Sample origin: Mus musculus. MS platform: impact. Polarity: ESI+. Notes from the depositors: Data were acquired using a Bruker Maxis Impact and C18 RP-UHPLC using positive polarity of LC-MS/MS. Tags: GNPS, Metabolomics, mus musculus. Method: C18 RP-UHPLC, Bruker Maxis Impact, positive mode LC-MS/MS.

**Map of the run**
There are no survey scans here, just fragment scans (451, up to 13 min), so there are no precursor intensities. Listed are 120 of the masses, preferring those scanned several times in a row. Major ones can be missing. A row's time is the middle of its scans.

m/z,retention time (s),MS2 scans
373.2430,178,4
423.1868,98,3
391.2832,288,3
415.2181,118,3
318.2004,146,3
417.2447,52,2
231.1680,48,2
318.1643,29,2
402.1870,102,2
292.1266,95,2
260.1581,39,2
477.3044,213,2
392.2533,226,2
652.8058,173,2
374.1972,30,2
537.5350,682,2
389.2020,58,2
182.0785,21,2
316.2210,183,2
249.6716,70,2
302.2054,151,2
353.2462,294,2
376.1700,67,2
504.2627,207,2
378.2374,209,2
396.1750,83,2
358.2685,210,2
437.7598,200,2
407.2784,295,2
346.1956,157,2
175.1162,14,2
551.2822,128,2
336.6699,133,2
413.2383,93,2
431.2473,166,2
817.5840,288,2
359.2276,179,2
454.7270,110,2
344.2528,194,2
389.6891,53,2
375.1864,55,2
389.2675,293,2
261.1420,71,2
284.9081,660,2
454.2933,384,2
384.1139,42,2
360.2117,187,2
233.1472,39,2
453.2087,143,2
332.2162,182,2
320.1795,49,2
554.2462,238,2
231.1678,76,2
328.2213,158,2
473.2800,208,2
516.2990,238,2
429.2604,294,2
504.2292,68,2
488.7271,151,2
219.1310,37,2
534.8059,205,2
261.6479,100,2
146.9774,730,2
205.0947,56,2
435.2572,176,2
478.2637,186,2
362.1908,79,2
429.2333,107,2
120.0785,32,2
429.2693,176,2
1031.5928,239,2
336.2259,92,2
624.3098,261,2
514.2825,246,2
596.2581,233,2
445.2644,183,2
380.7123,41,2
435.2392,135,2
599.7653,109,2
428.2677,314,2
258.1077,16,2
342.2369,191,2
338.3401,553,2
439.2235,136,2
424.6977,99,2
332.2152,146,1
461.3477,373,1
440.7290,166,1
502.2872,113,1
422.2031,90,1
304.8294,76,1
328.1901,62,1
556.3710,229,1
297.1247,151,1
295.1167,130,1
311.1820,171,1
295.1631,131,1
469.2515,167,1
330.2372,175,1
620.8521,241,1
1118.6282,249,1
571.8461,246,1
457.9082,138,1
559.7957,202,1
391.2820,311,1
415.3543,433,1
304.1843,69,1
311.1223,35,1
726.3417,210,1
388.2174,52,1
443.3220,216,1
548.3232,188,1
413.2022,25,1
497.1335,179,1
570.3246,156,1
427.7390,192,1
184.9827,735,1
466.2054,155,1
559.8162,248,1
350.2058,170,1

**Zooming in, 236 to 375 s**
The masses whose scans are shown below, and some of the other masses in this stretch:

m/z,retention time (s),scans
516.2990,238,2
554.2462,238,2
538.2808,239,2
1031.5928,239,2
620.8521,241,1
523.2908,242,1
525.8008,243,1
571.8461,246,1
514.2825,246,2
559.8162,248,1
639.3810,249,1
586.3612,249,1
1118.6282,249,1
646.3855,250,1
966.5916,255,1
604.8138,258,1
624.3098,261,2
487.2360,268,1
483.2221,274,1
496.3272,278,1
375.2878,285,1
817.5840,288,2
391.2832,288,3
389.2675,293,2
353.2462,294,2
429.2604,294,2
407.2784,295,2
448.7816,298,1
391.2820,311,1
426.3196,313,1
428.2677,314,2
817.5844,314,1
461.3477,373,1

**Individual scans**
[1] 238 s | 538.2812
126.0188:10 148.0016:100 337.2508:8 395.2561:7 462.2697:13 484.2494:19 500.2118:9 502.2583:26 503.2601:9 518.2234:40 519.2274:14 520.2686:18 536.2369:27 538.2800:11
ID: Ion C26H45NNaO7S+, likely [M+Na]+ of C26H45NO7S; structure open. Confidence 0.98. Likely class: Steroids and steroid derivatives.
Peak assignments: m/z 126.0188 C5H4NO3+; m/z 520.2686 C26H43NNaO6S+ (H2O lost); m/z 538.2800 C26H45NNaO7S+ precursor

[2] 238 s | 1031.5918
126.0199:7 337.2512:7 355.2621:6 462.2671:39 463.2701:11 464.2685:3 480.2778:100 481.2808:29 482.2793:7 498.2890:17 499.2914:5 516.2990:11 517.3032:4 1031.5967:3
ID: Ion formula C52H91N2O14S2+; adduct and structure open. Confidence 1.00. Likely class: Steroids and steroid derivatives.
Peak assignments: m/z 126.0199 C2H8NO3S+

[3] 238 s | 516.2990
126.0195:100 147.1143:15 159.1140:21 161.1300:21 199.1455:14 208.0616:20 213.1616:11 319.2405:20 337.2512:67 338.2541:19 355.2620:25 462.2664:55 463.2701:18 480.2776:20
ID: Elutes with scan 1, and the two masses fit one molecule, C26H45NO7S, as [M+Na]+ there and [M+H]+ here. The ion is then C26H46NO7S+.
Peak assignments: m/z 126.0195 C2H8NO3S+; m/z 147.1143 C11H15+; m/z 159.1140 C12H15+; m/z 161.1300 C12H17+; m/z 199.1455 C15H19+; m/z 208.0616 C7H14NO4S+; m/z 213.1616 C16H21+; m/z 462.2664 C26H40NO4S+ (3 H2O lost); m/z 480.2776 C26H42NO5S+ (2 H2O lost)

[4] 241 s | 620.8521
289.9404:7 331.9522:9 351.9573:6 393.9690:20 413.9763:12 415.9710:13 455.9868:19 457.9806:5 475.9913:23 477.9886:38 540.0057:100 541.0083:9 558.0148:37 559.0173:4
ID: Reads as inorganic or metal-containing ion. Confidence 0.80.

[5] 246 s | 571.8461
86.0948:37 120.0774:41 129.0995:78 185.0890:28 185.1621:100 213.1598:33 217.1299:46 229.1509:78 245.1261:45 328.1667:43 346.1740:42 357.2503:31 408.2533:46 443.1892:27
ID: Low-mass fragments fit 86.0948 C5H12N+. Often a marker: 86.0948 (leucine or isoleucine immonium); isomers are possible.

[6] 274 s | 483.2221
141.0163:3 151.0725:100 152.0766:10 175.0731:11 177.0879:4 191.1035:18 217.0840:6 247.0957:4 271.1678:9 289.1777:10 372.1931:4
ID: Ion C24H35O10+, likely [M+H]+ of C24H34O10; structure open. Confidence 0.92.
Peak assignments: m/z 151.0725 C9H11O2+; m/z 175.0731 C11H11O2+; m/z 177.0879 C11H13O2+; m/z 191.1035 C12H15O2+; m/z 217.0840 C13H13O3+; m/z 271.1678 C18H23O2+; m/z 289.1777 C18H25O3+ (C6H10O7 lost)

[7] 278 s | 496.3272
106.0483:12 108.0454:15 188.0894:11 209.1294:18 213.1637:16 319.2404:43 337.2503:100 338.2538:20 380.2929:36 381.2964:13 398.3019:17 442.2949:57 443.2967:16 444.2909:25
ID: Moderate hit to Ser-CA, CC(CCC(=O)NC(CO)C(=O)O)C1CCC2C3C(O)CC4CC(O)CCC4(C)C3CC(O)C12C; C27H45NO7 as [M+H]+. The formula is firmer than the structure. Belongs to Steroids and steroid derivatives.
Peak assignments: m/z 106.0483 C3H8NO3+; m/z 188.0894 C8H14NO4+; m/z 209.1294 C16H17+; m/z 213.1637 C16H21+; m/z 319.2404 C24H31+; m/z 337.2503 C24H33O+; m/z 442.2949 C27H40NO4+ (3 H2O lost)

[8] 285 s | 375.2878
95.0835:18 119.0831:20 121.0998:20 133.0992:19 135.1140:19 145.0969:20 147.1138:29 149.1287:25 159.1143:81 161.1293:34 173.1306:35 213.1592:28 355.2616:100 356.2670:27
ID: Ion formula C24H39O3+; adduct and structure open. Confidence 0.99. Likely class: Steroids and steroid derivatives.
Peak assignments: m/z 95.0835 C7H11+; m/z 119.0831 C9H11+; m/z 121.0998 C9H13+; m/z 133.0992 C10H13+; m/z 159.1143 C12H15+; m/z 173.1306 C13H17+

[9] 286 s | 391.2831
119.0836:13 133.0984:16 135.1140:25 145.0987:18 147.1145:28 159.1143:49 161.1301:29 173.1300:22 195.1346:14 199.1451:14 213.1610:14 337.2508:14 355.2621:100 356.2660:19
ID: Ion C24H39O4+, likely [M+H]+ of C24H38O4; structure open. Confidence 0.81.
Possible structures (probability): CC(CCC(=O)O)C1CCC2C3CC(=O)C4CC(O)CCC4(C)C3CCC12C as [M+H]+, p=0.16; 3beta,7beta-Dihydroxychol-5-en-24-oic Acid, CC(CCC(=O)O)C1CCC2C3C(O)C=C4CC(O)CCC4(C)C3CCC12C as [M+H]+, p=0.06; Muricholic acid, CC(CCC(=O)O)C1CCC2C3C(O)C(O)C4CC(O)CCC4(C)C3CCC12C as [M+H-H2O]+, p=0.04; 12alpha-hydroxy-3-oxo-5beta-cholan-24-oate, CC(CCC(=O)O)C1CCC2C3CCC4CC(=O)CCC4(C)C3CC(O)C12C as [M+H]+, p=0.04; not listed, p=0.70
Peak assignments: m/z 119.0836 C9H11+; m/z 133.0984 C10H13+; m/z 135.1140 C10H15+; m/z 145.0987 C11H13+; m/z 147.1145 C11H15+; m/z 159.1143 C12H15+; m/z 161.1301 C12H17+; m/z 173.1300 C13H17+; m/z 195.1346 C12H19O2+ (C12H20O2 lost); m/z 199.1451 C15H19+ (C9H20O4 lost); m/z 213.1610 C16H21+ (C8H18O4 lost); m/z 337.2508 C24H33O+ (3 H2O lost); m/z 355.2621 C24H35O2+ (2 H2O lost)

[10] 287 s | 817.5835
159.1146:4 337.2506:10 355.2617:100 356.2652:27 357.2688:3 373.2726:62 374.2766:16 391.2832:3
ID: Ion formula C48H81O10+; adduct and structure open. Confidence 1.00. Likely class: Steroids and steroid derivatives.
Peak assignments: m/z 337.2506 C24H33O+; m/z 355.2617 C24H35O2+; m/z 373.2726 C24H37O3+

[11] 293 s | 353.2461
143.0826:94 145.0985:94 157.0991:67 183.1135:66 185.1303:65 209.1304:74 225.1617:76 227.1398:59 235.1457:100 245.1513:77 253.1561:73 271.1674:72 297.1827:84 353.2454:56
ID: Ion formula C24H33O2+; adduct and structure open. Possibly formed in the source. Confidence 1.00.
Peak assignments: m/z 145.0985 C11H13+; m/z 157.0991 C12H13+ (C12H20O2 lost); m/z 183.1135 C14H15+ (C10H18O2 lost); m/z 185.1303 C14H17+ (C10H16O2 lost); m/z 209.1304 C16H17+ (C8H16O2 lost); m/z 225.1617 C17H21+ (C7H12O2 lost); m/z 227.1398 C16H19O+ (C8H14O lost); m/z 235.1457 C18H19+ (C6H14O2 lost); m/z 245.1513 C16H21O2+ (C8H12 lost); m/z 253.1561 C18H21O+ (C6H12O lost); m/z 271.1674 C18H23O2+ (C6H10 lost); m/z 297.1827 C20H25O2+ (C4H8 lost); m/z 353.2454 C24H33O2+ precursor

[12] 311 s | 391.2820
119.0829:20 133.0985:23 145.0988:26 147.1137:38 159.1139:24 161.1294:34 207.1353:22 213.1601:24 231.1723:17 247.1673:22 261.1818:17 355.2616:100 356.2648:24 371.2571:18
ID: C24H40O5, seen as [M+H-H2O]+. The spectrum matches cholic acid, C12CC(O)C3(C)C(C(C)CCC(=O)O)CCC3C1C(O)CC1CC(O)CCC12C (MSI level 2). Ambiguous: 1,3,12-Trihydroxycholan-24-oic acid (CC(CCC(=O)O)C1CCC2C3CCC4CC(O)CC(O)C4(C)C3CC(O)C12C) fits too.
Peak assignments: m/z 119.0829 C9H11+; m/z 133.0985 C10H13+; m/z 145.0988 C11H13+; m/z 159.1139 C12H15+; m/z 161.1294 C12H17+; m/z 207.1353 C13H19O2+ (C11H20O2 lost); m/z 213.1601 C16H21+ (C8H18O4 lost); m/z 231.1723 C16H23O+ (C8H16O3 lost); m/z 247.1673 C16H23O2+ (C8H16O2 lost); m/z 261.1818 C17H25O2+ (C7H14O2 lost); m/z 355.2616 C24H35O2+ (2 H2O lost)

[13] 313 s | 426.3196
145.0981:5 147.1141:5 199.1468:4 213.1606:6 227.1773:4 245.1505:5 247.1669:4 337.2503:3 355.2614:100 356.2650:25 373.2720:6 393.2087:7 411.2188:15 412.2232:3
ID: [M+NH4]+ of C24H40O5. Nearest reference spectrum cholic acid, CC(CCC(=O)O)C1CCC2C3C(O)CC4CC(O)CCC4(C)C3CC(O)C12C; the fit is partial, so an isomer is as likely. (Steroids and steroid derivatives).
Peak assignments: m/z 147.1141 C11H15+; m/z 199.1468 C15H19+; m/z 213.1606 C16H21+; m/z 227.1773 C17H23+; m/z 337.2503 C24H33O+; m/z 355.2614 C24H35O2+; m/z 373.2720 C24H37O3+ (2 H2O + NH3 lost)

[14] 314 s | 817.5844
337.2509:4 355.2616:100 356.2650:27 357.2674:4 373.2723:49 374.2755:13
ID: Appears at about the same time as scan 12, and the two masses fit one molecule, C24H40O5, as [M+H-H2O]+ there and [2M+H]+ here. That would make the ion C48H81O10+.
Peak assignments: m/z 337.2509 C24H33O+; m/z 355.2616 C24H35O2+; m/z 373.2723 C24H37O3+

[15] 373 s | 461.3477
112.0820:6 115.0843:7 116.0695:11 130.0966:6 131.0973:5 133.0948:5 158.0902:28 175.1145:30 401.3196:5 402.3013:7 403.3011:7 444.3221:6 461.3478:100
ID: Ion formula C26H45N4O3+; adduct and structure open. Confidence 1.00. Likely class: Carboxylic acids and derivatives.
Peak assignments: m/z 115.0843 C5H11N2O+; m/z 116.0695 C5H10NO2+; m/z 130.0966 C5H12N3O+; m/z 133.0948 C5H13N2O2+; m/z 158.0902 C6H12N3O2+; m/z 403.3011 C23H39N4O2+ (C3H6O lost); m/z 444.3221 C26H42N3O3+ (NH3 lost); m/z 461.3478 C26H45N4O3+ precursor

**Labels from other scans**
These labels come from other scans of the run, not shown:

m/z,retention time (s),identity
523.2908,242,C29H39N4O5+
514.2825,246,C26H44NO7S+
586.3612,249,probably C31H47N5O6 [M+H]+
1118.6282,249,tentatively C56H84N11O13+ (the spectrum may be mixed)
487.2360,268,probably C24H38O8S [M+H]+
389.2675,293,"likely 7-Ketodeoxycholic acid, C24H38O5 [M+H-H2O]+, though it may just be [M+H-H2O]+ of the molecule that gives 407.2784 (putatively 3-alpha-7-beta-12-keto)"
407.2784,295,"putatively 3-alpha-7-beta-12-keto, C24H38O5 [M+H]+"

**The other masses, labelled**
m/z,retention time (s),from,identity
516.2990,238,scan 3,probably C26H45NO7S [M+H]+
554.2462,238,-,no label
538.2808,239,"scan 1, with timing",probably [M+Na]+ of the molecule that gives 516.2990 (C26H45NO7S)
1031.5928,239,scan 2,C52H91N2O14S2+
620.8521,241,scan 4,probably an inorganic or metal-containing ion
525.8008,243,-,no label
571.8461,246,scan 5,no label
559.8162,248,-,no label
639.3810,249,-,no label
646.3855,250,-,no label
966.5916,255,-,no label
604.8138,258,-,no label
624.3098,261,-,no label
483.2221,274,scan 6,probably C24H34O10 [M+H]+
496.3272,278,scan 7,"tentatively Ser-CA or an isomer, C27H45NO7 [M+H]+"
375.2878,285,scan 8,C24H39O3+
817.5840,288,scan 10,C48H81O10+
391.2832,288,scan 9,probably C24H38O4 [M+H]+
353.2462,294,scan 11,C24H33O2+
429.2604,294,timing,probably [M+Na]+ of the molecule that gives 407.2784 (putatively 3-alpha-7-beta-12-keto)
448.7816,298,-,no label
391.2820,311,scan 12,"putatively cholic acid or an isomer, C24H40O5 [M+H-H2O]+"
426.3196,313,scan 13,"tentatively cholic acid or an isomer, C24H40O5 [M+NH4]+"
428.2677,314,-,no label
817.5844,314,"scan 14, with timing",probably [2M+H]+ of the molecule that gives 391.2820 (putatively cholic acid or an isomer)
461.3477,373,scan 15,C26H45N4O3+

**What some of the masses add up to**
- At 238 s, 2 masses probably come from one molecule, C26H45NO7S: 516.2990 [M+H]+ and 538.2808 [M+Na]+.
- At 295 s, 2 masses probably come from one molecule, putatively 3-alpha-7-beta-12-keto (C24H38O5): 407.2784 [M+H]+ and 429.2604 [M+Na]+.
- At 311 s, 2 masses probably come from one molecule, putatively cholic acid or an isomer (C24H40O5): 391.2820 [M+H-H2O]+ and 817.5844 [2M+H]+.